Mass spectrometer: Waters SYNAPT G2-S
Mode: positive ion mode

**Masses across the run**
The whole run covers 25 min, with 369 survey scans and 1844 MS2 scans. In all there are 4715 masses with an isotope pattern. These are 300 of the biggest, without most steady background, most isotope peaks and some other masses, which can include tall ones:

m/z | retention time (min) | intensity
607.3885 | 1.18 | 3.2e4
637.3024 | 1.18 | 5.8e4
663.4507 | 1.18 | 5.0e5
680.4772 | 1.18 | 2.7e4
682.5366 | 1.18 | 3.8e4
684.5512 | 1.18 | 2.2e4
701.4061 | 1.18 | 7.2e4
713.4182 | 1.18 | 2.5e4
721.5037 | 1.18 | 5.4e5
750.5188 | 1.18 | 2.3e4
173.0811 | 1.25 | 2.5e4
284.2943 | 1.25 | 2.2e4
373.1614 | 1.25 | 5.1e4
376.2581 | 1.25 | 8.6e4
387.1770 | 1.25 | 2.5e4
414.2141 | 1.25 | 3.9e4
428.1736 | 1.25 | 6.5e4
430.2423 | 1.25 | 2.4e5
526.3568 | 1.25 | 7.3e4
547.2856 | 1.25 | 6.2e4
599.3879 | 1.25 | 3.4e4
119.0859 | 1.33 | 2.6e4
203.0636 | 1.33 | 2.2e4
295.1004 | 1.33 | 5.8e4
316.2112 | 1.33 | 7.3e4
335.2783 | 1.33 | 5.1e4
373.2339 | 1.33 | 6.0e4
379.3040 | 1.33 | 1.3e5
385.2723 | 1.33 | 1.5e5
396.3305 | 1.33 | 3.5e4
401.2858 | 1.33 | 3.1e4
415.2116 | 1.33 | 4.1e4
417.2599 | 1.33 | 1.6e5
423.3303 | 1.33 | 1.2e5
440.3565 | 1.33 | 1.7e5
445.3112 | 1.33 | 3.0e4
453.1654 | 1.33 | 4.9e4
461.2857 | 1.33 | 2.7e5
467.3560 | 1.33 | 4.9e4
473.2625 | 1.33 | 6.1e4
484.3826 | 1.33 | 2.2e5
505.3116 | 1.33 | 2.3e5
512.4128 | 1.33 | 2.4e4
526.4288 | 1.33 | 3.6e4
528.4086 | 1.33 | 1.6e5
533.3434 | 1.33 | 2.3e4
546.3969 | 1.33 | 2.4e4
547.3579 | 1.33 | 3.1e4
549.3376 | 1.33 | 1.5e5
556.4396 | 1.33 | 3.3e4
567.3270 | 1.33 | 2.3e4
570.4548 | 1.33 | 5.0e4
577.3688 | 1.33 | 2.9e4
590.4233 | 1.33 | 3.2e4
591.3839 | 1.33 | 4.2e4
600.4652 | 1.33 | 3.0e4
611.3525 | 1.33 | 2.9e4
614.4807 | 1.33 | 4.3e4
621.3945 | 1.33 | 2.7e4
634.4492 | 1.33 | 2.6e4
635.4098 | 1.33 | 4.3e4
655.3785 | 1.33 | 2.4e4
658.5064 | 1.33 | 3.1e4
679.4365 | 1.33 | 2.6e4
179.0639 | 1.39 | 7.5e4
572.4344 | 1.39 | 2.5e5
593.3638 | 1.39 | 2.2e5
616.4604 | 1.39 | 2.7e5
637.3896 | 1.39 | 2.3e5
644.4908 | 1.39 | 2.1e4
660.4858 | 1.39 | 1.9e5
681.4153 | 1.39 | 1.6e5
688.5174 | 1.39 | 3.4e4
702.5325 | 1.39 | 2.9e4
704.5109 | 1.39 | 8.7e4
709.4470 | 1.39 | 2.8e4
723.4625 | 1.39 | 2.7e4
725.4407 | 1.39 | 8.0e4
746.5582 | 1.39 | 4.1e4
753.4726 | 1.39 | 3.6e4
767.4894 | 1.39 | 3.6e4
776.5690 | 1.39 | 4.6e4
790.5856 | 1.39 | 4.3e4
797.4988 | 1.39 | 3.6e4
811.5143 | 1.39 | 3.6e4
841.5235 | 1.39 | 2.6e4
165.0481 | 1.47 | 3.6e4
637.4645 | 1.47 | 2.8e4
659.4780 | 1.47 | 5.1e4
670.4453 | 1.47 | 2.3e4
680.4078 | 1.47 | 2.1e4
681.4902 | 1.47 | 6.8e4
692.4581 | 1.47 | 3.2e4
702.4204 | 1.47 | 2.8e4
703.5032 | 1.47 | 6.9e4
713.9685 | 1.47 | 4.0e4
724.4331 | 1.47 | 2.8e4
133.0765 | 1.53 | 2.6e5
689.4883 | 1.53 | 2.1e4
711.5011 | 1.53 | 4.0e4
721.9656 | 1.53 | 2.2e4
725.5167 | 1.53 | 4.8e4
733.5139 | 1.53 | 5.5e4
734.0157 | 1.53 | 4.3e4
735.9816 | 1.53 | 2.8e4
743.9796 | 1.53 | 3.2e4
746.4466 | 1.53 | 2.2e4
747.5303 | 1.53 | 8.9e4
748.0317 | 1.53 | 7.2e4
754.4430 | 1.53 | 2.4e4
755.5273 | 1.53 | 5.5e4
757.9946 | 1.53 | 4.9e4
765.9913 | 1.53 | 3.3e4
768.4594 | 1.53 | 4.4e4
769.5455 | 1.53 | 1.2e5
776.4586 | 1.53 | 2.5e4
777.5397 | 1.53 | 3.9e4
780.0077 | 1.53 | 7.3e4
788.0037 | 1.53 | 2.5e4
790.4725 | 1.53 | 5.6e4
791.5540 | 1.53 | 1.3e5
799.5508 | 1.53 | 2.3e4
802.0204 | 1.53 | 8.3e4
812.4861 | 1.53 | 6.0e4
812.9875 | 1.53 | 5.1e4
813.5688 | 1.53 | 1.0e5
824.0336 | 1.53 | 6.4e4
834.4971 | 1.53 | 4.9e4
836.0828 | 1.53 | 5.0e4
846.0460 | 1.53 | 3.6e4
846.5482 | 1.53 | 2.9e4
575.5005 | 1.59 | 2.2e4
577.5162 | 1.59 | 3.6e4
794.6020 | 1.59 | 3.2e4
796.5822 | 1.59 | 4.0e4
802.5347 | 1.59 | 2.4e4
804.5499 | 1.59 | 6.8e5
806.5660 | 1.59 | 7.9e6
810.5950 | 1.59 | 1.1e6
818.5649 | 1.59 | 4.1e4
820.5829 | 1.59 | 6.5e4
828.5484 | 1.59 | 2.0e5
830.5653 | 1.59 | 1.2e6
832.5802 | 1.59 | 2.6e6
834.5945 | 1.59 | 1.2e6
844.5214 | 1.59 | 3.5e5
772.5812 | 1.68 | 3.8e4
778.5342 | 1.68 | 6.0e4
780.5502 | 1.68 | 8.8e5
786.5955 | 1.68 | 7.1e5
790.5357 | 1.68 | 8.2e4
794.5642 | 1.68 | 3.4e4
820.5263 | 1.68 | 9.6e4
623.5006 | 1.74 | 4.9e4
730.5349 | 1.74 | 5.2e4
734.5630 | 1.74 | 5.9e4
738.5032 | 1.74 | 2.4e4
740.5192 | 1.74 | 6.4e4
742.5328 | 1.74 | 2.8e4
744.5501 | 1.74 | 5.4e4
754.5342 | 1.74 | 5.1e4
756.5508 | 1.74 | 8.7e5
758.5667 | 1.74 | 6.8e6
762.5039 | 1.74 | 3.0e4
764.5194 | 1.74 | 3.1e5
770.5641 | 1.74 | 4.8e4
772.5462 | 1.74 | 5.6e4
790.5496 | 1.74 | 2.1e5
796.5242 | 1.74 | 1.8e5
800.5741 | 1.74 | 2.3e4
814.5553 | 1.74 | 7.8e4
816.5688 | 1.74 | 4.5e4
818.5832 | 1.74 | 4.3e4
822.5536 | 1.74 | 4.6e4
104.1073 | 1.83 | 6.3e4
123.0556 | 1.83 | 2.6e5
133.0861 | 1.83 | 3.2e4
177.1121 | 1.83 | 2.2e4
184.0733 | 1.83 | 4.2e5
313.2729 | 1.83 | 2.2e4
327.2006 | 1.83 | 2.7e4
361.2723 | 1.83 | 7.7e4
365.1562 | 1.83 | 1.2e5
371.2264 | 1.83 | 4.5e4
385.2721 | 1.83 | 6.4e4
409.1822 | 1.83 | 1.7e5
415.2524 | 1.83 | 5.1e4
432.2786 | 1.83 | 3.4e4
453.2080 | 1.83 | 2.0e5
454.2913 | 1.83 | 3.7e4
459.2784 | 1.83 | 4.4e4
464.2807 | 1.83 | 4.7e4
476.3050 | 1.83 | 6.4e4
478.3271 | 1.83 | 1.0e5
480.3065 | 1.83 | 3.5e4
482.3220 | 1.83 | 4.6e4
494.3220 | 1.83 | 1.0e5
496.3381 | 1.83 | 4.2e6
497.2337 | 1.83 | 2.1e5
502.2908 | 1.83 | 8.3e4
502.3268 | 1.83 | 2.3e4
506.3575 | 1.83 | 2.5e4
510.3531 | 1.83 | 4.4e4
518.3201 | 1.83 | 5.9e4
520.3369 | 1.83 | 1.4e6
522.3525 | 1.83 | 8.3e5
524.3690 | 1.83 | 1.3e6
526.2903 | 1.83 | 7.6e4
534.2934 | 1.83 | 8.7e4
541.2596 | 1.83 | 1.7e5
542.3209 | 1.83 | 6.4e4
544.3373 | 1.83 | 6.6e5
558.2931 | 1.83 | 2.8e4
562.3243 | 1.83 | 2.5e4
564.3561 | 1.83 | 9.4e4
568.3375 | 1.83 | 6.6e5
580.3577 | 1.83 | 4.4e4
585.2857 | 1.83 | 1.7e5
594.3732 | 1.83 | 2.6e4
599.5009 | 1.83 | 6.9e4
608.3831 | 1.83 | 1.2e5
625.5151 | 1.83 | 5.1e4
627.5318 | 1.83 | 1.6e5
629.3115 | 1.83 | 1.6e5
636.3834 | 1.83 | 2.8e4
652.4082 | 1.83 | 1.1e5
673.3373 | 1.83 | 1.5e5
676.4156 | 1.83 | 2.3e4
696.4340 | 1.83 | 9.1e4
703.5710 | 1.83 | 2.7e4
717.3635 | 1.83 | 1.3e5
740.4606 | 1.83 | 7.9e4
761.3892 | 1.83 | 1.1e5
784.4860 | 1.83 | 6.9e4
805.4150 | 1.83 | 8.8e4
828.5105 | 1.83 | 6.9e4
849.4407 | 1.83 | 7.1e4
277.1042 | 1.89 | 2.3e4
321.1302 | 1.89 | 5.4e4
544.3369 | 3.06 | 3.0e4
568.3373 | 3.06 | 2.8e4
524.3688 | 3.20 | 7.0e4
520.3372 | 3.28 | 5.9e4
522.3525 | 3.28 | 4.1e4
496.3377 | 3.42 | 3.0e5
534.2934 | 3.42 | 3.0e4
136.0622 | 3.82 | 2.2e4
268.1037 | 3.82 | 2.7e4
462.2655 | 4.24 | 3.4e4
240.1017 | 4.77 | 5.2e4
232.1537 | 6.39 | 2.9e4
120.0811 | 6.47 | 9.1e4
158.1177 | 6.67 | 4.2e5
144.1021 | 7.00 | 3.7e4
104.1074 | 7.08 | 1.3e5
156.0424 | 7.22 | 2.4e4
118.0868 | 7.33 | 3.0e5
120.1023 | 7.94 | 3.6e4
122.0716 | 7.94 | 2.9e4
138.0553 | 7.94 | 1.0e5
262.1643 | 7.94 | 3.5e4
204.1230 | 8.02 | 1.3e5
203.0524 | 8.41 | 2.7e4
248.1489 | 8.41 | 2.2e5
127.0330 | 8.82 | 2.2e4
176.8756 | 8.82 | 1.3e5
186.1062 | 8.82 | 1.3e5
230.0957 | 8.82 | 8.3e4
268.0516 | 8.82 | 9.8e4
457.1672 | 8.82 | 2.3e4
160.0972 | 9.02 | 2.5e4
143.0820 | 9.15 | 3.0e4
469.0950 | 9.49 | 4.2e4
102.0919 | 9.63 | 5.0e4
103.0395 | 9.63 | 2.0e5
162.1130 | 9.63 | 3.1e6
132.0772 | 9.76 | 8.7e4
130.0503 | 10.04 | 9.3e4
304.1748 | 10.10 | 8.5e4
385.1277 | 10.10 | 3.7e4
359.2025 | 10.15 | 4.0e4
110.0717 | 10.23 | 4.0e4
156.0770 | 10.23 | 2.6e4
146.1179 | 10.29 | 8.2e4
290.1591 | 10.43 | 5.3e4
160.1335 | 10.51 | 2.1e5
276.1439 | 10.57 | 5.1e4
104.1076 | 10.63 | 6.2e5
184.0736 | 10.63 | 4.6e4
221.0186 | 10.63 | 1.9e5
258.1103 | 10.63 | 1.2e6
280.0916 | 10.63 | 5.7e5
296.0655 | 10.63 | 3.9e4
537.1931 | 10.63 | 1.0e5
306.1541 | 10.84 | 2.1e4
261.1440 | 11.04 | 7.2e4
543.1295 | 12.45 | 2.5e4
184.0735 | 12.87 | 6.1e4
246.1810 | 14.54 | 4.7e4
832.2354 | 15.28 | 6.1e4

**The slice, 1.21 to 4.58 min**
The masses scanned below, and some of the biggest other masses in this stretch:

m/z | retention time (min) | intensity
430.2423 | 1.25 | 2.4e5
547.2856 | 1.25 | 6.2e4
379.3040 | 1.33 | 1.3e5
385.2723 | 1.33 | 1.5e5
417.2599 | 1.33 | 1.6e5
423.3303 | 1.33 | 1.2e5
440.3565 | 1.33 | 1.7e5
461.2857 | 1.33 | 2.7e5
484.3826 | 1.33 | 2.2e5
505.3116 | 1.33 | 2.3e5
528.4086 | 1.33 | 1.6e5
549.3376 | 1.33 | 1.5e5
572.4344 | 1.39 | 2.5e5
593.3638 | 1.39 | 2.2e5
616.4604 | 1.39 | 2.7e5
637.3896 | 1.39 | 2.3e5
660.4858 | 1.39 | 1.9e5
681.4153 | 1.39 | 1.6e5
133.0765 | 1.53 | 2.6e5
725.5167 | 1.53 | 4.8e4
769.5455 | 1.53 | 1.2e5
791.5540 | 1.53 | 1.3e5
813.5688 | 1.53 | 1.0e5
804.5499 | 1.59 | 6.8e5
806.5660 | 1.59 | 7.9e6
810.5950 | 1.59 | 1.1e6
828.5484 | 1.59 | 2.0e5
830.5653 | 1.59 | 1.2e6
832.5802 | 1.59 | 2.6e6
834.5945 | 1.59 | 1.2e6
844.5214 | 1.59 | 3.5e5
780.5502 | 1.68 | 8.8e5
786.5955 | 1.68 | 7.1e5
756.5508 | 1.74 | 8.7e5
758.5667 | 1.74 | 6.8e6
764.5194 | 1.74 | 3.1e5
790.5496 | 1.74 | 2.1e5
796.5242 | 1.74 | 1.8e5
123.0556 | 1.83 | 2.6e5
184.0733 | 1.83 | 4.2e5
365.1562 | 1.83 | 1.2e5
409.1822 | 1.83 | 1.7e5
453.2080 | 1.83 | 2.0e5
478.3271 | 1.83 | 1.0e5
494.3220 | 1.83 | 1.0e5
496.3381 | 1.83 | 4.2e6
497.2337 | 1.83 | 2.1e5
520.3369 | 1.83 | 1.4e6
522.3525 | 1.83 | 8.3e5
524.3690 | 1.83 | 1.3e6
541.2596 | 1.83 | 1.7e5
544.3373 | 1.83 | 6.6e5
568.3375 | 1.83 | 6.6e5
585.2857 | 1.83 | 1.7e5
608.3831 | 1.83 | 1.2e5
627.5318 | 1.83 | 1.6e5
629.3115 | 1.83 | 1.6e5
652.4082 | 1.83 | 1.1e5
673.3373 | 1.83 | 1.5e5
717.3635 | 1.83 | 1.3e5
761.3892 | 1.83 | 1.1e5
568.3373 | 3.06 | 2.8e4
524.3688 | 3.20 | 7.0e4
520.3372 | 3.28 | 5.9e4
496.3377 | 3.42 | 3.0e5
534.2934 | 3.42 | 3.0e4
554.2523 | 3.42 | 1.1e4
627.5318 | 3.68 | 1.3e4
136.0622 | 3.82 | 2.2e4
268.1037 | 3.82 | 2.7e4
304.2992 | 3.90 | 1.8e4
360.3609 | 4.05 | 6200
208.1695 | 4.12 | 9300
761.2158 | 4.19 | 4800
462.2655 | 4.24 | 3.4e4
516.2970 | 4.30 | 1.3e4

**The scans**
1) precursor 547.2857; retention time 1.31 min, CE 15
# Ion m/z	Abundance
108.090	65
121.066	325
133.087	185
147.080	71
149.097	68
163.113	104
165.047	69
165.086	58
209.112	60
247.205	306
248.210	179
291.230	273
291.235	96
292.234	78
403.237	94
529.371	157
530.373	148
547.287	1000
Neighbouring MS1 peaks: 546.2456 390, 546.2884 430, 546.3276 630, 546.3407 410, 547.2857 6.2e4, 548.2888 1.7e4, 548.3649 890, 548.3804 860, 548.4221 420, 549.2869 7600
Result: By mass alone: 163.113 C11H15O+, 121.066 C8H9O+. Formula: undetermined. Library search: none.

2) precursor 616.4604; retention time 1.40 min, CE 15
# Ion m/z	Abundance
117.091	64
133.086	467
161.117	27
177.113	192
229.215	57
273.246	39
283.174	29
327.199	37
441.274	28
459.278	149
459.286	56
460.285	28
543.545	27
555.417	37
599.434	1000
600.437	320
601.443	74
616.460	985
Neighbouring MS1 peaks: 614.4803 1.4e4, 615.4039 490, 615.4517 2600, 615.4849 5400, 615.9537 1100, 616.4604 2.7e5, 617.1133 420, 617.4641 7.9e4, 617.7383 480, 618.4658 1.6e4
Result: Likely formula C30H62O11 ([M+NH4]+, ion C30H66NO11+). (p = 0.97).
Peaks: 117.091: C6H13O2+; 133.086: C6H13O3+; 177.113: C8H17O4+; 229.215: C14H29O2+; 459.278: C20H43O11+; 599.434: C30H63O11+ (loss of NH3); 616.460: C30H66NO11+ (precursor)
Ranked candidates for C30H62O11 [M+NH4]+: CCCCCCCCCCOCCOCCOCCOCCOCCOCCOCCOCCOCCOCCO (0.52); not listed (0.48)

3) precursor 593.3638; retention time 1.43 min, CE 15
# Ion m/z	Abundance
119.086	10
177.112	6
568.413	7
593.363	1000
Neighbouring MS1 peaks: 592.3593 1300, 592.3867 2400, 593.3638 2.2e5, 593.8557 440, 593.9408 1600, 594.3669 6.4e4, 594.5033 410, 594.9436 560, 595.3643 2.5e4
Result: Likely formula C28H58O10 ([M+K]+, ion C28H58KO10+). Another ion of the same compound would help confirm this. (p = 0.92).
Peaks: 119.086: C9H11+; 177.112: C8H17O4+; 593.363: C28H58KO10+ (precursor)

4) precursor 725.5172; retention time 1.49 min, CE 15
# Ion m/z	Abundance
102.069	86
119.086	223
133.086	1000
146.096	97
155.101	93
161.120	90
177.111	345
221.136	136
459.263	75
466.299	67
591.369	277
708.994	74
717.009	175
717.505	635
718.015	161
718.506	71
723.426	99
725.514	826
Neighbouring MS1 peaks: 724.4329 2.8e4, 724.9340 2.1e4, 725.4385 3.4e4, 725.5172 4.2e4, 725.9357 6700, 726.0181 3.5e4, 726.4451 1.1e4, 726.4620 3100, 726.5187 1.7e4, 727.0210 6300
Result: By mass alone: 146.096 C10H12N+, 119.086 C9H11+. Formula: undetermined. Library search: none. The spectrum may be mixed.

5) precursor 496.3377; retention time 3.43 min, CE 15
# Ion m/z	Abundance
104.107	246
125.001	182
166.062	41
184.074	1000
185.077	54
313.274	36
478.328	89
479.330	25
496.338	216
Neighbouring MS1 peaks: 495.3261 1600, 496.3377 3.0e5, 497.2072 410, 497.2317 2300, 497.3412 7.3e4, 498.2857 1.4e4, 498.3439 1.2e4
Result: Level 3: LPC 16:0 | C24H50NO7P | [M+H]+.
Peaks: 104.107: C5H14NO+; 125.001: C2H6O4P+; 166.062: C5H13NO3P+; 184.074: C5H15NO4P+; 478.328: C24H49NO6P+ (loss of H2O); 496.338: C24H51NO7P+ (precursor)

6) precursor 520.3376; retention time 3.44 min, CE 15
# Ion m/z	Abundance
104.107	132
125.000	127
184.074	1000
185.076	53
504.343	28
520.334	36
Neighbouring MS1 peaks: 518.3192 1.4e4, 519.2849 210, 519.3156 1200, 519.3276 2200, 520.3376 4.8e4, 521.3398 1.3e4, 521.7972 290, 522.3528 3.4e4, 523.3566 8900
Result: [M+H]+ of LPC 18:2, C26H50NO7P (rule-based lipid annotation).
Peaks: 104.107: C5H14NO+; 125.000: C2H6O4P+; 184.074: C5H15NO4P+; 520.334: C26H51NO7P+ (precursor)

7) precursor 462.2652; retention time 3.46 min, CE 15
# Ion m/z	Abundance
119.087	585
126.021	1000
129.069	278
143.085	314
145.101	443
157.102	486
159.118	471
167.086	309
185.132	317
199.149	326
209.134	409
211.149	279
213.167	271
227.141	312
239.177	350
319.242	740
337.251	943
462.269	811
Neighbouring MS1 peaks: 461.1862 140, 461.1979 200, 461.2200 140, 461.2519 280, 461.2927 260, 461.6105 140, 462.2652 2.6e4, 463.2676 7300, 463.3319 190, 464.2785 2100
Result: Best ion formula, uncertain: C26H40NO4S+. (p = 0.75).
Peaks: 119.087: C9H11+; 126.021: C2H8NO3S+; 129.069: C10H9+; 143.085: C11H11+; 145.101: C11H13+; 157.102: C12H13+; 159.118: C12H15+; 167.086: C13H11+; 185.132: C14H17+; 199.149: C15H19+; 209.134: C16H17+; 211.149: C16H19+; 213.167: C13H25S+; 319.242: C24H31+; 337.251: C24H33O+; 462.269: C26H40NO4S+ (precursor)

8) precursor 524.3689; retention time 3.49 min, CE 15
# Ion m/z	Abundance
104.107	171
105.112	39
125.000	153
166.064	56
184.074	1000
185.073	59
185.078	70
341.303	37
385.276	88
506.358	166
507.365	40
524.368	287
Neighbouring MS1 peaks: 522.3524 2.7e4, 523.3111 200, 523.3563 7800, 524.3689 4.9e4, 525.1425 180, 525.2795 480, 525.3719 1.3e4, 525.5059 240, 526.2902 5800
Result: Level 3: LPC 18:0 | C26H54NO7P | [M+H]+.
Peaks: 104.107: C5H14NO+; 125.000: C2H6O4P+; 166.064: C5H13NO3P+; 184.074: C5H15NO4P+; 506.358: C26H53NO6P+ (loss of H2O); 524.368: C26H55NO7P+ (precursor)

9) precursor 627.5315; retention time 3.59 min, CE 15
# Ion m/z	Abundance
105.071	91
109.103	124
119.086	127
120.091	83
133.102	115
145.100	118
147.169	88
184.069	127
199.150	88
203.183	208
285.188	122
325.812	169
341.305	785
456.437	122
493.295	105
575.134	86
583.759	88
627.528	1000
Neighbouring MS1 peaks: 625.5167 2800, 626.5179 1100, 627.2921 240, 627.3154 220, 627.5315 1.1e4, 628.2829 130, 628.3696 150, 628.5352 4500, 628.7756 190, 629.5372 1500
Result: By mass alone: 133.102 C10H13+, 119.086 C9H11+, 105.071 C8H9+. Formula: undetermined. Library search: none.

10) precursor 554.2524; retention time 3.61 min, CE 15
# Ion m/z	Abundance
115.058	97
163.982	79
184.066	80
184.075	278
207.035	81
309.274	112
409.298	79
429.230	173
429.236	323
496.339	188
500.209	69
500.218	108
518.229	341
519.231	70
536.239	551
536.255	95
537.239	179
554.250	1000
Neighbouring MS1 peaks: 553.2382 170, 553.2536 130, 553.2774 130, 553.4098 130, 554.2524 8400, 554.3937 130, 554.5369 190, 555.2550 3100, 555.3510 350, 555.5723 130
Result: Candidate ion formulas, none certain: C27H41NO9P+ 0.18. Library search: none.

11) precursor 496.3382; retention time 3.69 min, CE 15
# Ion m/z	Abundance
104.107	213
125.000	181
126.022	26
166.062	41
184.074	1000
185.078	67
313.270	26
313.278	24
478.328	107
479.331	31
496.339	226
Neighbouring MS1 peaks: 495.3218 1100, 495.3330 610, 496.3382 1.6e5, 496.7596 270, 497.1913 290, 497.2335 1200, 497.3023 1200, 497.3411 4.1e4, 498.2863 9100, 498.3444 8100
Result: LPC 16:0, C24H50NO7P, [M+H]+; lysophosphatidylcholine by its class-specific fragments.
Peaks: 104.107: C5H14NO+; 125.000: C2H6O4P+; 166.062: C5H13NO3P+; 184.074: C5H15NO4P+; 478.328: C24H49NO6P+ (loss of H2O); 496.339: C24H51NO7P+ (precursor)

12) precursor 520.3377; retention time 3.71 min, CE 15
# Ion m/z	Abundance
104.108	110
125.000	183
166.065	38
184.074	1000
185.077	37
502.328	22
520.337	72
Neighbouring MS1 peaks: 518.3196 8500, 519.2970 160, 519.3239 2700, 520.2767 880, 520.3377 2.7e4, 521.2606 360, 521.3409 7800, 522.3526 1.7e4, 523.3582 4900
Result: Fragments are those of a lysophosphatidylcholine. Mass fits LPC 18:2, C26H50NO7P, as [M+H]+. Double-bond position and branching are not determined.
Peaks: 104.108: C5H14NO+; 125.000: C2H6O4P+; 184.074: C5H15NO4P+; 520.337: C26H51NO7P+ (precursor)

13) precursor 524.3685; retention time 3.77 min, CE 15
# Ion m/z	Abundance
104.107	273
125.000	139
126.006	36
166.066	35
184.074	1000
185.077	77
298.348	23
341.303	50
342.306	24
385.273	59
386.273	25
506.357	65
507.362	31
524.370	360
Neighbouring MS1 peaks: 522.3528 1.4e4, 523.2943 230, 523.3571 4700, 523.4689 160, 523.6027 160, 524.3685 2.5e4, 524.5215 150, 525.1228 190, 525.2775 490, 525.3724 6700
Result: [M+H]+ of LPC 18:0, C26H54NO7P (rule-based lipid annotation).
Peaks: 104.107: C5H14NO+; 125.000: C2H6O4P+; 184.074: C5H15NO4P+; 385.273: C18H42O6P+; 524.370: C26H55NO7P+ (precursor)

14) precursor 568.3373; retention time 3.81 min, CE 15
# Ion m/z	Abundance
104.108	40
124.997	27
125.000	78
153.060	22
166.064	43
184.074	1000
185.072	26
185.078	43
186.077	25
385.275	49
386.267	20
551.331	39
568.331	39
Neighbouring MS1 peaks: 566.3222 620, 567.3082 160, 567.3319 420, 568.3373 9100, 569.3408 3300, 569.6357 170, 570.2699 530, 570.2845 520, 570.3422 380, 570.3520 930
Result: Level 3: LPC 22:6 | C30H50NO7P | [M+H]+.
Peaks: 104.108: C5H14NO+; 125.000: C2H6O4P+; 166.064: C12H8N+; 184.074: C5H15NO4P+; 385.275: C25H37O3+

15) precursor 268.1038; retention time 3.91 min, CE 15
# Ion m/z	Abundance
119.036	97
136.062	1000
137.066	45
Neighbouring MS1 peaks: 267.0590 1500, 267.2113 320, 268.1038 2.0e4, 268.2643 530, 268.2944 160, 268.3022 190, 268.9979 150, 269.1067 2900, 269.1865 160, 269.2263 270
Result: [M+H]+ of C10H13N5O4; best candidate, uncertain: Adenosine, Nc1ncnc2c1ncn2C1OC(CO)C(O)C1O. (p = 0.56).
Peaks: 119.036: C5H3N4+; 136.062: C5H6N5+
Ranked candidates for C10H13N5O4 [M+H]+: Adenosine, Nc1ncnc2c1ncn2C1OC(CO)C(O)C1O (0.56); not listed (0.44)

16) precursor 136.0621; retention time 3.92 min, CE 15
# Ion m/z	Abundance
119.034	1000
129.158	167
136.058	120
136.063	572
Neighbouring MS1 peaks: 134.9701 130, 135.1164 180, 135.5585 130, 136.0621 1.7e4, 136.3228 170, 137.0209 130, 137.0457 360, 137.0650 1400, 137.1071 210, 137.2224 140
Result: Appears at about the same time as scan 15, whose fragments include this mass, so it may be a piece broken off in the ion source. Without that clue: Composition C5H6N5+; not identified further. This scan alone may not settle the call. (p = 0.98).
Peaks: 119.034: C5H3N4+ (loss of NH3); 136.063: C5H6N5+ (precursor)

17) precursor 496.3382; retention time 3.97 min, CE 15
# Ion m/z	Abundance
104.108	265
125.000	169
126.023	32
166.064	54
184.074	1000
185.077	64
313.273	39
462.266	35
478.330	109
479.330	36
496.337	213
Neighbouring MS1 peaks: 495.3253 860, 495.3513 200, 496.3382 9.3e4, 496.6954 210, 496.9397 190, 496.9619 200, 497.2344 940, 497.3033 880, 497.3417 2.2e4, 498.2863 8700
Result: Fragments are those of a lysophosphatidylcholine. Mass fits LPC 16:0, C24H50NO7P, as [M+H]+.
Peaks: 104.108: C5H14NO+; 125.000: C2H6O4P+; 166.064: C5H13NO3P+; 184.074: C5H15NO4P+; 478.330: C24H49NO6P+ (loss of H2O); 496.337: C24H51NO7P+ (precursor)

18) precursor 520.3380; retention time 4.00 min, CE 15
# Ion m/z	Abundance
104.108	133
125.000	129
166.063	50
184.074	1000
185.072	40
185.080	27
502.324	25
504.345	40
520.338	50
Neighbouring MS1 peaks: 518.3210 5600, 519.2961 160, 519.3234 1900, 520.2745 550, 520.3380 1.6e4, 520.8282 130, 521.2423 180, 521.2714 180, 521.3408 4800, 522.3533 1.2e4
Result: LPC 18:2, C26H50NO7P, [M+H]+; lysophosphatidylcholine by its class-specific fragments.
Peaks: 104.108: C5H14NO+; 125.000: C2H6O4P+; 166.063: C5H13NO3P+; 184.074: C5H15NO4P+; 520.338: C26H51NO7P+ (precursor)

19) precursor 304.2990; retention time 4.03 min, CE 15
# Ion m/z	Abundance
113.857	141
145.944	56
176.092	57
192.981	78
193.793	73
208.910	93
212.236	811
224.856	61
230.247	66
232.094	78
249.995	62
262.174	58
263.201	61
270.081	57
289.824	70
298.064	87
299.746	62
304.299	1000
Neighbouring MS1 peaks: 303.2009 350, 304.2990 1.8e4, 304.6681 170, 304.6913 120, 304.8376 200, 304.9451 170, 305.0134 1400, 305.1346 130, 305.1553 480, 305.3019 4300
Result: [M]+ of C21H38N; a weak lead is Benzododecinium, CCCCCCCCCCCC[N+](C)(C)Cc1ccccc1 or something close to it. (p = 0.57).
Peaks: 212.236: C14H30N+ (loss of C7H8); 304.299: C21H38N+ (precursor)

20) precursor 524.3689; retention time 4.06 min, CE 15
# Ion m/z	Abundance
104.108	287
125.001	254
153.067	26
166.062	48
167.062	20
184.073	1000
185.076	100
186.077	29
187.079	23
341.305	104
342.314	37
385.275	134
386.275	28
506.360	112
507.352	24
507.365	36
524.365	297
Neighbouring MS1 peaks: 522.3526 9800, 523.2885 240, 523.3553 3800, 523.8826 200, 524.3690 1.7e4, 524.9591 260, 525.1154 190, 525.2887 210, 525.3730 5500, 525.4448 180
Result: Fragments are those of a lysophosphatidylcholine. Mass fits LPC 18:0, C26H54NO7P, as [M+H]+.
Peaks: 104.108: C5H14NO+; 125.001: C2H6O4P+; 184.073: C5H15NO4P+; 341.305: C21H41O3+; 385.275: C18H42O6P+; 506.360: C26H53NO6P+ (loss of H2O)

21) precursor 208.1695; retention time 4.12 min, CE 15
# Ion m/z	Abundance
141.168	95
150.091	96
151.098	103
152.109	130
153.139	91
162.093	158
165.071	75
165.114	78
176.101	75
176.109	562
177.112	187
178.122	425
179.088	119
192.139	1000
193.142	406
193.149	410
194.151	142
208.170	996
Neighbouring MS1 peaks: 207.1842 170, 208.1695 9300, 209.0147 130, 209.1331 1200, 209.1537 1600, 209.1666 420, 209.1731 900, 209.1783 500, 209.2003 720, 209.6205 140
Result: Best ion formula, uncertain: C13H22NO+. This scan alone may not settle the call.

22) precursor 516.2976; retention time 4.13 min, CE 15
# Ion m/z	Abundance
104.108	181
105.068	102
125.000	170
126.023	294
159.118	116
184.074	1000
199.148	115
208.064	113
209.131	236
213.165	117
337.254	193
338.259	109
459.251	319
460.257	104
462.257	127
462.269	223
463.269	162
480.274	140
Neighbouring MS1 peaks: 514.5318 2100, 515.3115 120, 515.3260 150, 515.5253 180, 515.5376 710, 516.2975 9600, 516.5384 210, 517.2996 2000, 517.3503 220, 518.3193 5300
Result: Mass differences fit 3 H2O to 462.269. By mass alone: 159.118 C12H15+, 104.108 C5H14NO+. Commonly read as 104.108 (choline), though other structures fit. Formula: undetermined. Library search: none.

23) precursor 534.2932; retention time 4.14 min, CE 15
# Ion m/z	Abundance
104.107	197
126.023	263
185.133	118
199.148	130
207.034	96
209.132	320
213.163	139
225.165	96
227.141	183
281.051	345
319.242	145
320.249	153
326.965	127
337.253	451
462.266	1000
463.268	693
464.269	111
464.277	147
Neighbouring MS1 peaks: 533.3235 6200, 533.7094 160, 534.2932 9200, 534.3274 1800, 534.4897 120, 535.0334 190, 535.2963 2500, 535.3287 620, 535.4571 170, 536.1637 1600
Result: This mass peaks at the same time as that of scan 5, and the two masses fit one molecule, C24H50NO7P, as [M+H]+ there and [M+K]+ here. The ion is then C24H50KNO7P+.

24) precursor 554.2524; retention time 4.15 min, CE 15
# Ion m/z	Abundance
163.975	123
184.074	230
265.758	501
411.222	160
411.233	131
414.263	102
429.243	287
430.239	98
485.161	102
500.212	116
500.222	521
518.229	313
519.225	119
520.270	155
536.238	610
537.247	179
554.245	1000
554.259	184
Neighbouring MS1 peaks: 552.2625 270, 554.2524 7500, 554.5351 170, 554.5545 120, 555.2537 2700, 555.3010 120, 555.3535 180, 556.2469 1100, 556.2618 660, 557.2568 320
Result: Mass differences fit H2S to 520.270, 3 H2O to 500.222. Formula: undetermined. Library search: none.

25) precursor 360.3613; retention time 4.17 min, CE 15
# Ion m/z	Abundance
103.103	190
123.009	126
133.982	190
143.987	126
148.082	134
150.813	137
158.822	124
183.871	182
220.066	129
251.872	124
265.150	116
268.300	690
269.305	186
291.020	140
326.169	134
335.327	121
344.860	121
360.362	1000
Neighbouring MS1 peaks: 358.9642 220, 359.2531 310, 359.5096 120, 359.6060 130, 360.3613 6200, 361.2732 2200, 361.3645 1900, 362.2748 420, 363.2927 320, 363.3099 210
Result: [M]+ of C25H46N; a weak lead is Cetalkonium, CCCCCCCCCCCCCCCC[N+](C)(C)Cc1ccccc1 or something close to it. Some main peaks are unassigned, so the spectrum may be mixed.

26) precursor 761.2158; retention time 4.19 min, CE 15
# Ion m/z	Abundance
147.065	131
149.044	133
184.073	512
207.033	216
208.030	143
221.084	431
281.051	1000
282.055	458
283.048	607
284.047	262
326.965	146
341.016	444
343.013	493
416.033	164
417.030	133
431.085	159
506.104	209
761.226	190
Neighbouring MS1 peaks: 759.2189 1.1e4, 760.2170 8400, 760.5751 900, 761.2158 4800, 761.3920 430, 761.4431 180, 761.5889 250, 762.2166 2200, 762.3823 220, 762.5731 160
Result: Likely siloxane background ion. This scan alone may not settle the call. (p = 0.93)

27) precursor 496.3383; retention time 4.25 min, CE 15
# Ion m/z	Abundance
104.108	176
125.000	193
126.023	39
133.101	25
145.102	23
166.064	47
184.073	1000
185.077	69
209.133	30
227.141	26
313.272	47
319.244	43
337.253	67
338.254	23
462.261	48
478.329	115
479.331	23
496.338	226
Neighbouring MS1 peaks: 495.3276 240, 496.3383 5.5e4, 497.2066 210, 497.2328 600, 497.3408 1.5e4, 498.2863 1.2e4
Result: LPC 16:0, C24H50NO7P, [M+H]+; lysophosphatidylcholine by its class-specific fragments.
Peaks: 104.108: C5H14NO+; 125.000: C2H6O4P+; 166.064: C5H13NO3P+; 184.073: C5H15NO4P+; 313.272: C19H37O3+; 337.253: C17H38O4P+; 478.329: C24H49NO6P+ (loss of H2O); 496.338: C24H51NO7P+ (precursor)

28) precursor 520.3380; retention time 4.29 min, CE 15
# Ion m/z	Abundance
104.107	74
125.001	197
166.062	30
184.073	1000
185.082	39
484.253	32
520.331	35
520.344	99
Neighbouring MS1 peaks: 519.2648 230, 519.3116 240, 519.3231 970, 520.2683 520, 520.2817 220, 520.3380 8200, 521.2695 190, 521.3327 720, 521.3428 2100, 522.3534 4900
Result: Level 3: LPC 18:2 | C26H50NO7P | [M+H]+.
Peaks: 104.107: C5H14NO+; 125.001: C2H6O4P+; 184.073: C5H15NO4P+; 520.344: C26H51NO7P+ (precursor)

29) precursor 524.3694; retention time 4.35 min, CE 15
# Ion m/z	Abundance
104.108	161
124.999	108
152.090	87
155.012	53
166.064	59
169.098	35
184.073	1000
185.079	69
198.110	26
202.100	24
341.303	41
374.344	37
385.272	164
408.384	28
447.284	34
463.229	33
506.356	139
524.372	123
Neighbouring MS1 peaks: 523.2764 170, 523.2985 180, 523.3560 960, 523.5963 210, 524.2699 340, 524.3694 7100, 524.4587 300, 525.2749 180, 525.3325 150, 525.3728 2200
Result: LPC 18:0, C26H54NO7P, [M+H]+; lysophosphatidylcholine by its class-specific fragments.
Peaks: 104.108: C5H14NO+; 124.999: C2H6O4P+; 155.012: C3H8O5P+; 166.064: C5H13NO3P+; 184.073: C5H15NO4P+; 385.272: C18H42O6P+; 524.372: C26H55NO7P+ (precursor)

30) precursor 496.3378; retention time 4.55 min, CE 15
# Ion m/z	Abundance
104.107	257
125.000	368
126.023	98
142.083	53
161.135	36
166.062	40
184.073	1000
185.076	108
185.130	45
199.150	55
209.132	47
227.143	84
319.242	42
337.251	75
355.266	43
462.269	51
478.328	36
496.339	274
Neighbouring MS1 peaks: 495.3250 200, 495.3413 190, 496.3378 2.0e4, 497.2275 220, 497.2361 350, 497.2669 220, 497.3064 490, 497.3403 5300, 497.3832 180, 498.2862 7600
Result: Lipid: LPC 16:0 (C24H50NO7P, [M+H]+).
Peaks: 104.107: C5H14NO+; 125.000: C2H6O4P+; 166.062: C5H13NO3P+; 184.073: C5H15NO4P+; 227.143: C16H19O+; 319.242: C17H36O3P+; 337.251: C17H38O4P+; 496.339: C24H51NO7P+ (precursor)

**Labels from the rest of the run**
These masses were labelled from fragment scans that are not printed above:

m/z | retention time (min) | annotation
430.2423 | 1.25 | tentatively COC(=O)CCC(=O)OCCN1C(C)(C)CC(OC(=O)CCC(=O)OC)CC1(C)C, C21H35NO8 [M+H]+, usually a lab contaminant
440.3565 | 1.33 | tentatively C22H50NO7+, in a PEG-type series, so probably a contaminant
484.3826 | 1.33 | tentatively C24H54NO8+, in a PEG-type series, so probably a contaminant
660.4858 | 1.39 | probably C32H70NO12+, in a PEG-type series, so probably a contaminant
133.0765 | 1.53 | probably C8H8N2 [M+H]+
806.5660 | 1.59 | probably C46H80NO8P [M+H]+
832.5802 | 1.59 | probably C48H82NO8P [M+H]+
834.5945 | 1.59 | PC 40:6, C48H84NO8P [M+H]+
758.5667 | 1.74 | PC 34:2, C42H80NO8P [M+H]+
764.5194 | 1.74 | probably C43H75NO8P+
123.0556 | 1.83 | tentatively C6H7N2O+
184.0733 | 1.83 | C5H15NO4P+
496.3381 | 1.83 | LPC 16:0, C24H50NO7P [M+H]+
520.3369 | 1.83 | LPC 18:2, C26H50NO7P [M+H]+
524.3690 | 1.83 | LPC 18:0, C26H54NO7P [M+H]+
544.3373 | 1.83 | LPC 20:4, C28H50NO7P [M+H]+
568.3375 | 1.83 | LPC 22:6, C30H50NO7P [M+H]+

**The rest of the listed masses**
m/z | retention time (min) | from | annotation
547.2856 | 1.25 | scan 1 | no label
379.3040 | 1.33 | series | likely an ethoxylated polymer, one of a series 44.026 Da apart in neutral mass
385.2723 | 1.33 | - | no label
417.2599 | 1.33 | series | likely an ethoxylated polymer, one of a series 44.026 Da apart in neutral mass
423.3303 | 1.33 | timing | probably [M+H]+ of the molecule that gives 440.3565 (tentatively C22H46O7), in a PEG-type series, so probably a contaminant
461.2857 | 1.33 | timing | probably [M+K]+ of the molecule that gives 440.3565 (tentatively C22H46O7), in a PEG-type series, so probably a contaminant
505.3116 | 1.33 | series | likely an ethoxylated polymer, one of a series 44.026 Da apart in neutral mass
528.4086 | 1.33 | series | likely an ethoxylated polymer, one of a series 44.026 Da apart in neutral mass
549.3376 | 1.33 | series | likely an ethoxylated polymer, one of a series 44.026 Da apart in neutral mass
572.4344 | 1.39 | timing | probably [M+NH4]+ of the molecule that gives 593.3638 (C28H58O10), in a PEG-type series, so probably a contaminant
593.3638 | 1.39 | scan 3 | probably C28H58O10 [M+K]+, in a PEG-type series, so probably a contaminant
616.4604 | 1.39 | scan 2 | probably C30H62O11 [M+NH4]+, in a PEG-type series, so probably a contaminant
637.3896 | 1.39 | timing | probably [M+K]+ of the molecule that gives 616.4604 (C30H62O11), in a PEG-type series, so probably a contaminant
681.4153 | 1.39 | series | likely an ethoxylated polymer, one of a series 44.026 Da apart in neutral mass
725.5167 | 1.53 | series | likely an ethoxylated polymer, one of a series 44.026 Da apart in neutral mass
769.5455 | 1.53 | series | likely an ethoxylated polymer, one of a series 44.026 Da apart in neutral mass
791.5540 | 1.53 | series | likely an ethoxylated polymer, one of a series 44.026 Da apart in neutral mass
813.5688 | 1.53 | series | likely an ethoxylated polymer, one of a series 44.026 Da apart in neutral mass
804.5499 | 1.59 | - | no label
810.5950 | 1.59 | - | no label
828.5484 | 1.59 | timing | probably [M+Na]+ of the molecule that gives 806.5660 (C46H80NO8P)
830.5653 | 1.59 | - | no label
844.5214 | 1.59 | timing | probably [M+K]+ of the molecule that gives 806.5660 (C46H80NO8P)
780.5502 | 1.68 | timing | probably [M+Na]+ of the molecule that gives 758.5667 (PC 34:2)
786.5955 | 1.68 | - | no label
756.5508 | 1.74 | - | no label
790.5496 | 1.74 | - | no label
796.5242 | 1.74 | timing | probably [M+K]+ of the molecule that gives 758.5667 (PC 34:2)
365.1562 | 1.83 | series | likely an ethoxylated polymer, one of a series 44.026 Da apart in neutral mass
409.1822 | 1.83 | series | likely an ethoxylated polymer, one of a series 44.026 Da apart in neutral mass
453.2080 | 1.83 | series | likely an ethoxylated polymer, one of a series 44.026 Da apart in neutral mass
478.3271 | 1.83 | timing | probably [M+H-H2O]+ of the molecule that gives 496.3381 (LPC 16:0)
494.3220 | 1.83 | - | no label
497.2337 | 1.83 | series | likely an ethoxylated polymer, one of a series 44.026 Da apart in neutral mass
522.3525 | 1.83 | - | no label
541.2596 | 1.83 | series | likely an ethoxylated polymer, one of a series 44.026 Da apart in neutral mass
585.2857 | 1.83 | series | likely an ethoxylated polymer, one of a series 44.026 Da apart in neutral mass
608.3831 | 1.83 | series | likely an ethoxylated polymer, one of a series 44.026 Da apart in neutral mass
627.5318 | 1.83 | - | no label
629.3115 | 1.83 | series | likely an ethoxylated polymer, one of a series 44.026 Da apart in neutral mass
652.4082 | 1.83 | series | likely an ethoxylated polymer, one of a series 44.026 Da apart in neutral mass
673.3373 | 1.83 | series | likely an ethoxylated polymer, one of a series 44.026 Da apart in neutral mass
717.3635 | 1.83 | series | likely an ethoxylated polymer, one of a series 44.026 Da apart in neutral mass
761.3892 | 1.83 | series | likely an ethoxylated polymer, one of a series 44.026 Da apart in neutral mass
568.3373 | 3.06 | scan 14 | LPC 22:6, C30H50NO7P [M+H]+
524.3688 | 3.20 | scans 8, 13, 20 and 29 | LPC 18:0, C26H54NO7P [M+H]+
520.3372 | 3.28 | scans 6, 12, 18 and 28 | LPC 18:2, C26H50NO7P [M+H]+
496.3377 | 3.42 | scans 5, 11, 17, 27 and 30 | LPC 16:0, C24H50NO7P [M+H]+
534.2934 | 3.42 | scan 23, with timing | probably [M+K]+ of the molecule that gives 496.3377 (LPC 16:0)
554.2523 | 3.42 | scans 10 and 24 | no label
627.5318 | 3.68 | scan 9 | no label
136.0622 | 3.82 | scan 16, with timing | C5H6N5+, probably an in-source fragment of the molecule that gives 268.1037 (tentatively Adenosine)
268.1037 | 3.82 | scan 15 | tentatively Adenosine, C10H13N5O4 [M+H]+
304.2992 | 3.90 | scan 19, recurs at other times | tentatively Benzododecinium or an isomer, C21H38N [M]+, usually a lab contaminant (perhaps background, or a peak's tail)
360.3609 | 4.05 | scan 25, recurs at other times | tentatively Cetalkonium or an isomer, C25H46N [M]+ (the spectrum may be mixed), usually a lab contaminant (perhaps background, or a peak's tail)
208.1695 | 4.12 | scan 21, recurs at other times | tentatively C13H22NO+ (perhaps background, or a peak's tail)
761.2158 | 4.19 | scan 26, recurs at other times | probably a siloxane background ion (perhaps background, or a peak's tail)
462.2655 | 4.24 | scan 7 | tentatively C26H40NO4S+
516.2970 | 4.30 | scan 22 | no label

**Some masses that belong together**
- At 1.33 min, 3 masses probably come from one molecule, C22H46O7, in a PEG-type series, so probably a contaminant: 440.3565 [M+NH4]+, 423.3303 [M+H]+ and 461.2857 [M+K]+.
- At 1.39 min, 2 masses probably come from one molecule, C30H62O11, in a PEG-type series, so probably a contaminant: 616.4604 [M+NH4]+ and 637.3896 [M+K]+.
- At 1.39 min, 2 masses probably come from one molecule, C28H58O10, in a PEG-type series, so probably a contaminant: 593.3638 [M+K]+ and 572.4344 [M+NH4]+.
- At 1.59 min, 3 masses probably come from one molecule, C46H80NO8P: 806.5660 [M+H]+, 828.5484 [M+Na]+ and 844.5214 [M+K]+.
- At 1.74 min, 3 masses probably come from one molecule, PC 34:2 (C42H80NO8P): 758.5667 [M+H]+, 780.5502 [M+Na]+ and 796.5242 [M+K]+.
- At 1.83 min, 2 masses probably come from one molecule, LPC 16:0 (C24H50NO7P): 496.3381 [M+H]+ and 478.3271 [M+H-H2O]+.
- At 3.42 min, 2 masses probably come from one molecule, LPC 16:0 (C24H50NO7P): 496.3377 [M+H]+ and 534.2934 [M+K]+.
- At 3.82 min, 2 masses probably come from one molecule, tentatively Adenosine (C10H13N5O4): 268.1037 [M+H]+ and 136.0622 fragment.